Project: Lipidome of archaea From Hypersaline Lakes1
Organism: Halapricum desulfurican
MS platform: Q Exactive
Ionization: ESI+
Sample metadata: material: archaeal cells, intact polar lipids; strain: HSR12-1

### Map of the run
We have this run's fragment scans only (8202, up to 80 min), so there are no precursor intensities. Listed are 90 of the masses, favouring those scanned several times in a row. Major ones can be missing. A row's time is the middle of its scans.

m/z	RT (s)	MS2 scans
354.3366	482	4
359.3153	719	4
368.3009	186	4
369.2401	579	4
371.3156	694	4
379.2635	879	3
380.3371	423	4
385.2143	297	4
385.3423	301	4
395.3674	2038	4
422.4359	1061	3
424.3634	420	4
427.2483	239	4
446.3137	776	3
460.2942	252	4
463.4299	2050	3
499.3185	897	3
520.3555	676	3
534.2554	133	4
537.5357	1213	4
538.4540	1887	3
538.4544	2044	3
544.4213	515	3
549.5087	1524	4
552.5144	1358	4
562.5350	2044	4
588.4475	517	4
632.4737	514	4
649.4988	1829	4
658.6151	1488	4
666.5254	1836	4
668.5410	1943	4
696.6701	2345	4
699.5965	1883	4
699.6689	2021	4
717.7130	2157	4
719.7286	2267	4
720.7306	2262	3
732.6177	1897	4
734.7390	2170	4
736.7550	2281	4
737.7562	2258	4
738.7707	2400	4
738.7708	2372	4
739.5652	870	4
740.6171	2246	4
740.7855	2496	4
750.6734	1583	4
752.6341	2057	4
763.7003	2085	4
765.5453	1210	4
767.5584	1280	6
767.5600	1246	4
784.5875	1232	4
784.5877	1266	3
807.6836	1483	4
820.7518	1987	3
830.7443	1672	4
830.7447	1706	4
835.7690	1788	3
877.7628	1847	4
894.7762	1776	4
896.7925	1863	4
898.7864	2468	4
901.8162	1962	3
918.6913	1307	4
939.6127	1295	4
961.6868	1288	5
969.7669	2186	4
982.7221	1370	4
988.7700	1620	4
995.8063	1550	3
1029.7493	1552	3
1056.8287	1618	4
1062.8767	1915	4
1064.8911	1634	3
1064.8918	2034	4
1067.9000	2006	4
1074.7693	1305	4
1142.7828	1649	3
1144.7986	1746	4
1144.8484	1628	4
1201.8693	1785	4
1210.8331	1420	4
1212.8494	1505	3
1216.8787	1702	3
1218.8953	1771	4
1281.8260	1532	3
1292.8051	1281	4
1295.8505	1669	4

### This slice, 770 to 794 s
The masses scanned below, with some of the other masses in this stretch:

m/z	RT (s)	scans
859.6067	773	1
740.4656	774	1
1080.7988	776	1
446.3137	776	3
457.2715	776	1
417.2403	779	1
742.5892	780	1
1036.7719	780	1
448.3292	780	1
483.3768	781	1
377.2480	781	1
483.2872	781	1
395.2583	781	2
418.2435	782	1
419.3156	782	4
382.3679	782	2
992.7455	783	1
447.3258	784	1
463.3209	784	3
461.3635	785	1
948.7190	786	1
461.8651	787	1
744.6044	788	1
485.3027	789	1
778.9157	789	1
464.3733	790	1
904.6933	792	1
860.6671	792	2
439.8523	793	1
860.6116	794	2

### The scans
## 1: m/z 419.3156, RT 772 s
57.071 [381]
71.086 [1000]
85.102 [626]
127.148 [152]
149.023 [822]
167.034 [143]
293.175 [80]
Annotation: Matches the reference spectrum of Bis(3,5,5-trimethylhexyl) phthalate. Formula C26H42O4, ion [M+H]+, structure CC(CCOC(=O)c1ccccc1C(=O)OCCC(C)CC(C)(C)C)CC(C)(C)C. The spectrum does not separate it from Diisononyl phthalate (CC(C)CCCCCCOC(=O)c1ccccc1C(=O)OCCCCCCC(C)C).
Fragment ions:
  57.071: C4H9+
  71.086: C5H11+
  85.102: C6H13+
  127.148: C9H19+
  149.023: C8H5O3+
  167.034: C8H7O4+

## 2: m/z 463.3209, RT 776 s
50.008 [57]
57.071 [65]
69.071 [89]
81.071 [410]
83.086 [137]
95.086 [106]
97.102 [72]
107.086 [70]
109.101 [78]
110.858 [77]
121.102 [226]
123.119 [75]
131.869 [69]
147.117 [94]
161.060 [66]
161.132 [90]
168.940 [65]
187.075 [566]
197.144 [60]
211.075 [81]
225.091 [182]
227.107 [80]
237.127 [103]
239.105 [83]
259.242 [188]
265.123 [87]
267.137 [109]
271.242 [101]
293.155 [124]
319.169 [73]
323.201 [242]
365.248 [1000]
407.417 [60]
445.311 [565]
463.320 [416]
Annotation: Ion formula probably C31H43O3+.

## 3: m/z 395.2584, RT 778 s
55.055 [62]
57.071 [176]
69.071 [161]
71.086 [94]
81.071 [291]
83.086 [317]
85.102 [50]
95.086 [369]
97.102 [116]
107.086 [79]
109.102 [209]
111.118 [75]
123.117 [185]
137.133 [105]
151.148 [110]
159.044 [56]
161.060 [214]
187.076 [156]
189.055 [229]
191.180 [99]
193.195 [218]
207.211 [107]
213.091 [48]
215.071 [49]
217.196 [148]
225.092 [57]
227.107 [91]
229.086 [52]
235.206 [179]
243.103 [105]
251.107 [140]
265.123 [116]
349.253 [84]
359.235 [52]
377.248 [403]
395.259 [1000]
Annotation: The ion is C26H35O3+.
Fragment ions:
  55.055: C4H7+
  57.071: C4H9+
  69.071: C5H9+
  71.086: C5H11+
  81.071: C6H9+
  83.086: C6H11+
  85.102: C6H13+
  95.086: C7H11+
  97.102: C7H13+
  107.086: C8H11+
  109.102: C8H13+
  111.118: C8H15+
  123.117: C9H15+
  137.133: C10H17+
  151.148: C11H19+
  161.060: C10H9O2+
  187.076: C12H11O2+
  189.055: C11H9O3+
  191.180: C14H23+
  193.195: C14H25+
  207.211: C15H27+ loss of C11H8O3
  215.071: C13H11O3+ loss of C13H24
  217.196: C16H25+ loss of C10H10O3
  225.092: C15H13O2+ loss of C11H22O
  227.107: C15H15O2+ loss of C11H20O
  229.086: C14H13O3+ loss of C12H22
  235.206: C16H27O+ loss of C10H8O2
  243.103: C15H15O3+ loss of C11H20
  251.107: C17H15O2+ loss of C9H20O
  265.123: C18H17O2+ loss of C8H18O
  377.248: C26H33O2+ loss of H2O
  395.259: precursor

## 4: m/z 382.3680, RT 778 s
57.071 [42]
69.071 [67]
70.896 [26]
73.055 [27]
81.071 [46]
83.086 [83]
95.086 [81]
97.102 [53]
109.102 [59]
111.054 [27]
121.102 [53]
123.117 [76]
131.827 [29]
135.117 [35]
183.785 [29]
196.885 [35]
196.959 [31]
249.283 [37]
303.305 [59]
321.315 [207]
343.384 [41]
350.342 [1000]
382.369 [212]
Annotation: The ion is C24H48NO2+.

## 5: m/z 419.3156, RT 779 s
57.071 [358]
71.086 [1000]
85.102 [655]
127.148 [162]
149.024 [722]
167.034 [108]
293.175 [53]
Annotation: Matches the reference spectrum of Bis(3,5,5-trimethylhexyl) phthalate. Formula C26H42O4, ion [M+H]+, structure O=C(OCCC(C)CC(C)(C)C)c1ccccc1C(=O)OCCC(C)CC(C)(C)C. Alternative with the same formula: Diisononyl phthalate (CC(C)CCCCCCOC(=O)c1ccccc1C(=O)OCCCCCCC(C)C).
Fragment ions:
  57.071: C4H9+
  71.086: C5H11+
  85.102: C6H13+
  127.148: C9H19+
  149.024: C8H5O3+
  167.034: C8H7O4+

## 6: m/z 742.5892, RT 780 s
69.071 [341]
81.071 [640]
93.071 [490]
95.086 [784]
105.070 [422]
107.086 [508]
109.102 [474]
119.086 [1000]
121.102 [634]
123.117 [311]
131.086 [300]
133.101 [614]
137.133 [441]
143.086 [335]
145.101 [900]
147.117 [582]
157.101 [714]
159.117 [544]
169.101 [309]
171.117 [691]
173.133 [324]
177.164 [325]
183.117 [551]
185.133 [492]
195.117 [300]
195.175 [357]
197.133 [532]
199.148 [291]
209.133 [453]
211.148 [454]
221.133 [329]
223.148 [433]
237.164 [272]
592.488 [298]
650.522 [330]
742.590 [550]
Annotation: Low-mass fragments fit 173.133 C13H17+, 147.117 C11H15+, 143.086 C11H11+, 133.101 C10H13+, 131.086 C10H11+, 123.117 C9H15+, 121.102 C9H13+, 119.086 C9H11+, 109.102 C8H13+, 107.086 C8H11+, 105.070 C8H9+, 95.086 C7H11+, 93.071 C7H9+, 81.071 C6H9+.

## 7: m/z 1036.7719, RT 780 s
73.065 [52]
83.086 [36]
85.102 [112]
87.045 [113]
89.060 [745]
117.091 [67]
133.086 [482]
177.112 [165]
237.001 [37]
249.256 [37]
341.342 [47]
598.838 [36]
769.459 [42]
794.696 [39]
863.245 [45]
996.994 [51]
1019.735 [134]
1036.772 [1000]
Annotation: C52H110NO18+; most likely C52H106O18 as [M+NH4]+. No structure assigned.
Structure candidates for C52H106O18 [M+NH4]+, most likely first:
  CCCCCCCCCCCCCCCCCCOCCOCCOCCOCCOCCOCCOCCOCCOCCOCCOCCOCCOCCOCCOCCOCCOCCO (0.48)
  other (0.52)
Fragment ions:
  73.065: C4H9O+
  83.086: C6H11+
  85.102: C6H13+
  87.045: C4H7O2+
  89.060: C4H9O2+
  117.091: C6H13O2+
  133.086: C6H13O3+
  177.112: C8H17O4+
  1036.772: precursor

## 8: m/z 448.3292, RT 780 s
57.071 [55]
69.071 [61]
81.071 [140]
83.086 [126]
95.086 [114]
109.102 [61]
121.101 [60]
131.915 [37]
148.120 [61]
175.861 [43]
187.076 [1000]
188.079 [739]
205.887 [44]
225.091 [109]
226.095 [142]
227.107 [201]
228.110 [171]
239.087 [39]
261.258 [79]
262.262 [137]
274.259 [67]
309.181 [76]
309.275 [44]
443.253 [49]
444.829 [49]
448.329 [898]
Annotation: The ion is C31H43O2+. The selected precursor is its M+1 isotope peak.

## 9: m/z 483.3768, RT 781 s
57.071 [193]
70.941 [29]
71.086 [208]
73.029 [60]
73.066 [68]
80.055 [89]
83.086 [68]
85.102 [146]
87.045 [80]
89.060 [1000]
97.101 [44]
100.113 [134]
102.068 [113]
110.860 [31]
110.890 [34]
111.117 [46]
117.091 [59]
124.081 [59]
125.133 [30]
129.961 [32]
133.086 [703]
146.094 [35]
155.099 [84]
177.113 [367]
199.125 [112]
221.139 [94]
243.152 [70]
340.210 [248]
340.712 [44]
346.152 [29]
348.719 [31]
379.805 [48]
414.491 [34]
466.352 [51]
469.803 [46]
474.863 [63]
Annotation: Low-mass fragments fit 133.086 C6H13O3+, 117.091 C6H13O2+, 100.113 C6H14N+, 89.060 C4H9O2+, 87.045 C4H7O2+, 85.102 C6H13+, 83.086 C6H11+, 71.086 C5H11+. Possible markers: 133.086 (polyethylene glycol unit), 89.060 (polyethylene glycol unit).

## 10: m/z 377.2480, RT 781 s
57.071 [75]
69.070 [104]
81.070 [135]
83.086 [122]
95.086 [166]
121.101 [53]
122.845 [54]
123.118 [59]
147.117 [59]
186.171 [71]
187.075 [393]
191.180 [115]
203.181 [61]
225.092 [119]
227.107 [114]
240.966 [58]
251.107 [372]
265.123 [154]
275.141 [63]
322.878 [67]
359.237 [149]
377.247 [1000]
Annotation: Low-mass fragments fit 147.117 C11H15+, 121.101 C9H13+, 95.086 C7H11+, 83.086 C6H11+, 81.070 C6H9+, 69.070 C5H9+.

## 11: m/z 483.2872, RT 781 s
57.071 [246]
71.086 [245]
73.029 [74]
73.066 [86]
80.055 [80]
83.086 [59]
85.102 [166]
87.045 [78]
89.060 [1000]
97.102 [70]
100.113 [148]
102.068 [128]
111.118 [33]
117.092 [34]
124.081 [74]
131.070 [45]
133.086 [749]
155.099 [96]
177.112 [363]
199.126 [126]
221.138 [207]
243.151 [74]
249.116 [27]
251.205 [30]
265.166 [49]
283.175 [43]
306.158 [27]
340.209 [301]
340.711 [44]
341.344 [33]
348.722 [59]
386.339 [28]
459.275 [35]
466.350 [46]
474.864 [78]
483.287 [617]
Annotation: Low-mass fragments fit 133.086 C6H13O3+, 100.113 C6H14N+, 97.102 C7H13+, 89.060 C4H9O2+, 87.045 C4H7O2+, 85.102 C6H13+, 83.086 C6H11+, 73.066 C4H9O+, 73.029 C3H5O2+, 71.086 C5H11+. Possible markers: 133.086 (polyethylene glycol unit), 89.060 (polyethylene glycol unit).

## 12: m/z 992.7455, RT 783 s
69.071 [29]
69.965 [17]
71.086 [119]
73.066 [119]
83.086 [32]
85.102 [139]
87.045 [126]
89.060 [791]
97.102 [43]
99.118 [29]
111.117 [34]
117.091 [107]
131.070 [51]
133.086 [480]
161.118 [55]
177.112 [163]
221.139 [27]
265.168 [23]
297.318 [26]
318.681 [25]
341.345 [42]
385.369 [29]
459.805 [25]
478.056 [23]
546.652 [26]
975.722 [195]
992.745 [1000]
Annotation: Tentatively CCCCCCCCCCCCCCCCCCOCCOCCOCCOCCOCCOCCOCCOCCOCCOCCOCCOCCOCCOCCOCCOCCO or a related isomer (C50H102O17, [M+NH4]+).
Fragment ions:
  71.086: C5H11+
  73.066: C4H9O+
  83.086: C6H11+
  85.102: C6H13+
  87.045: C4H7O2+
  89.060: C4H9O2+
  97.102: C7H13+
  111.117: C8H15+
  117.091: C6H13O2+
  131.070: C6H11O3+
  133.086: C6H13O3+
  161.118: C8H17O3+
  177.112: C8H17O4+
  975.722: C50H103O17+ loss of NH3
  992.745: precursor

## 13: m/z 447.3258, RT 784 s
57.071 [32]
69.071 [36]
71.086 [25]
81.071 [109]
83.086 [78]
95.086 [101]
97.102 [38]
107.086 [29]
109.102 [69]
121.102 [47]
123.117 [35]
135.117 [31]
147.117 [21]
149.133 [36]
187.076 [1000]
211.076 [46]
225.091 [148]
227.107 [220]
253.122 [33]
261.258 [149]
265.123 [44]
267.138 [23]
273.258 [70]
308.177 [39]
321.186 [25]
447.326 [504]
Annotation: C31H43O2+; most likely C31H42O2 as [M+H]+. No structure assigned.
Structure candidates for C31H42O2 [M+H]+, most likely first:
  CC(=CCCC(C)=CCC1=C(C)C(=O)c2ccccc2C1=O)CCC=C(C)CCCC(C)C (in silico) (0.12)
  CC(C)=CCCC(C)=CCCC(C)=CCCC1(C)CCc2c(C)c(O)c3ccccc3c2O1 (0.04)
  other (0.84)
Fragment ions:
  81.071: C6H9+
  83.086: C6H11+
  95.086: C7H11+
  109.102: C8H13+
  121.102: C9H13+
  187.076: C12H11O2+
  211.076: C14H11O2+
  225.091: C15H13O2+
  227.107: C15H15O2+
  265.123: C18H17O2+ loss of C13H26
  447.326: precursor

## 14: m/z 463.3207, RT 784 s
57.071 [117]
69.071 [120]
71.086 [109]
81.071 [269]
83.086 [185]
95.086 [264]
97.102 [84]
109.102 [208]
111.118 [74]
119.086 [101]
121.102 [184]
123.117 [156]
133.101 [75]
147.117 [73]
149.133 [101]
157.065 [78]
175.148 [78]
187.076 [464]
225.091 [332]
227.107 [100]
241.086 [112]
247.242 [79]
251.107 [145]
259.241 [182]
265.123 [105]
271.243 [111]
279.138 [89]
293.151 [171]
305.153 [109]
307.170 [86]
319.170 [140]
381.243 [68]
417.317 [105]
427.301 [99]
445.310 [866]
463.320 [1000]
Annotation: Ion formula probably C31H43O3+.
Fragment ions:
  57.071: C4H9+
  69.071: C5H9+
  71.086: C5H11+
  81.071: C6H9+
  83.086: C6H11+
  95.086: C7H11+
  97.102: C7H13+
  109.102: C8H13+
  111.118: C8H15+
  119.086: C9H11+
  121.102: C9H13+
  123.117: C9H15+
  133.101: C10H13+
  147.117: C11H15+
  149.133: C11H17+
  157.065: C11H9O+
  187.076: C12H11O2+
  227.107: C15H15O2+
  251.107: C17H15O2+
  265.123: C18H17O2+ loss of C13H26O
  271.243: C20H31+ loss of C11H12O3
  307.170: C21H23O2+ loss of C10H20O
  319.170: C22H23O2+ loss of C9H20O
  417.317: C30H41O+ loss of CH2O2
  427.301: C31H39O+ loss of 2 H2O
  463.320: precursor

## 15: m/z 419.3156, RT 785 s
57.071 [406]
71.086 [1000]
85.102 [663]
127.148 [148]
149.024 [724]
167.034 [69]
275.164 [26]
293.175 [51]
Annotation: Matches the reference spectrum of Bis(3,5,5-trimethylhexyl) phthalate. Formula C26H42O4, ion [M+H]+, structure CC(CCOC(=O)c1ccccc1C(=O)OCCC(C)CC(C)(C)C)CC(C)(C)C. Could also be Diisononyl phthalate (CC(C)CCCCCCOC(=O)c1ccccc1C(=O)OCCCCCCC(C)C).
Fragment ions:
  57.071: C4H9+
  71.086: C5H11+
  85.102: C6H13+
  127.148: C9H19+
  149.024: C8H5O3+
  167.034: C8H7O4+

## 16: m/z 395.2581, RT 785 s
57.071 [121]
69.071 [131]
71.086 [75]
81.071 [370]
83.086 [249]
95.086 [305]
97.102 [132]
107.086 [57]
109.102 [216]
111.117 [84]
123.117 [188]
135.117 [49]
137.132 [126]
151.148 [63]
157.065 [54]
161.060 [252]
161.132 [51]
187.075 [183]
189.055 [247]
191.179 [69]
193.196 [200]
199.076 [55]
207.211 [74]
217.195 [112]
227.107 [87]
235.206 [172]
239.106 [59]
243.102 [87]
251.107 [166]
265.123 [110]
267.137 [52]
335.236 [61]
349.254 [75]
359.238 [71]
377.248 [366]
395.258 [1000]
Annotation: The ion is C26H35O3+.
Fragment ions:
  57.071: C4H9+
  69.071: C5H9+
  71.086: C5H11+
  81.071: C6H9+
  83.086: C6H11+
  95.086: C7H11+
  97.102: C7H13+
  107.086: C8H11+
  109.102: C8H13+
  111.117: C8H15+
  123.117: C9H15+
  135.117: C10H15+
  137.132: C10H17+
  151.148: C11H19+
  157.065: C11H9O+
  161.060: C10H9O2+
  161.132: C12H17+
  187.075: C12H11O2+
  189.055: C11H9O3+
  191.179: C14H23+
  193.196: C14H25+
  199.076: C13H11O2+ loss of C13H24O
  207.211: C15H27+ loss of C11H8O3
  217.195: C16H25+ loss of C10H10O3
  265.123: C18H17O2+ loss of C8H18O
  349.254: C25H33O+ loss of CH2O2
  359.238: C26H31O+ loss of 2 H2O
  395.258: precursor

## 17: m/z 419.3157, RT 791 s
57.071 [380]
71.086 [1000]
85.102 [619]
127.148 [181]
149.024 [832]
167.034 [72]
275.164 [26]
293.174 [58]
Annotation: Level 2: Bis(3,5,5-trimethylhexyl) phthalate | C26H42O4 | [M+H]+ | CC(CCOC(=O)c1ccccc1C(=O)OCCC(C)CC(C)(C)C)CC(C)(C)C Ambiguous: Diisononyl phthalate (CC(C)CCCCCCOC(=O)c1ccccc1C(=O)OCCCCCCC(C)C) fits too.
Fragment ions:
  57.071: C4H9+
  71.086: C5H11+
  85.102: C6H13+
  127.148: C9H19+
  149.024: C8H5O3+
  167.034: C8H7O4+

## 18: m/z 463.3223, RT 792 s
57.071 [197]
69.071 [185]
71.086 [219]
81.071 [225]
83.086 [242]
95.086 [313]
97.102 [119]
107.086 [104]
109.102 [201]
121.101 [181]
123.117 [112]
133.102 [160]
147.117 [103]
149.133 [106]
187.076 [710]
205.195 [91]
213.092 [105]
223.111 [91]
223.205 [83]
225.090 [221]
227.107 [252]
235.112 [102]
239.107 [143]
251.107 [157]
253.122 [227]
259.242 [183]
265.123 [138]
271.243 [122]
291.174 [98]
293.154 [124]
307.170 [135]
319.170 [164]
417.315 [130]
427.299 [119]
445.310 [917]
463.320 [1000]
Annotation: Low-mass fragments fit 147.117 C11H15+, 133.102 C10H13+, 123.117 C9H15+, 121.101 C9H13+, 109.102 C8H13+, 107.086 C8H11+, 97.102 C7H13+, 95.086 C7H11+, 83.086 C6H11+, 81.071 C6H9+.

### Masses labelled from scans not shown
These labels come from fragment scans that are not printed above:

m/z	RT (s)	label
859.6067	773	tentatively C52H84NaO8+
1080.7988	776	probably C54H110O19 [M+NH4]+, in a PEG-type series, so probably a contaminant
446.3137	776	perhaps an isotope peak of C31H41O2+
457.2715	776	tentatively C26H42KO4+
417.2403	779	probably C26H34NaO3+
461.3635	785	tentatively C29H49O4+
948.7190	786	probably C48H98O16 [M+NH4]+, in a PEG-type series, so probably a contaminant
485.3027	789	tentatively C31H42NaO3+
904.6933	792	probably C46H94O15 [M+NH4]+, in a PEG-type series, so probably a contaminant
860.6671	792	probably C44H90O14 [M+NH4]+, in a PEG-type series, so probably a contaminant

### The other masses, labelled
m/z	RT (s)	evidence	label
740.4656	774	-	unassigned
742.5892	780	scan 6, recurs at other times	unassigned (perhaps background, or a peak's tail)
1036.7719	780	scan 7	probably C52H106O18 [M+NH4]+, in a PEG-type series, so probably a contaminant
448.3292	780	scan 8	perhaps an isotope peak of C31H43O2+
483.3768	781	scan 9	unassigned
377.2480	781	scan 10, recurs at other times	unassigned (perhaps background, or a peak's tail)
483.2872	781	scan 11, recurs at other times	unassigned (perhaps background, or a peak's tail)
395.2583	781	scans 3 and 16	C26H35O3+
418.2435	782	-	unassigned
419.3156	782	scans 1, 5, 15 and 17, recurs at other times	putatively Bis(3,5,5-trimethylhexyl) phthalate or an isomer, C26H42O4 [M+H]+, usually a lab contaminant (perhaps background, or a peak's tail)
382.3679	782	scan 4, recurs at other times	probably C24H48NO2+ (perhaps background, or a peak's tail)
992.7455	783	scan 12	tentatively CCCCCCCCCCCCCCCCCCOCCOCCOCCOCCOCCOCCOCCOCCOCCOCCOCCOCCOCCOCCOCCOCCO or an isomer, C50H102O17 [M+NH4]+, usually a lab contaminant
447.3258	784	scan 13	probably C31H42O2 [M+H]+
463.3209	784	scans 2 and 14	tentatively C31H43O3+
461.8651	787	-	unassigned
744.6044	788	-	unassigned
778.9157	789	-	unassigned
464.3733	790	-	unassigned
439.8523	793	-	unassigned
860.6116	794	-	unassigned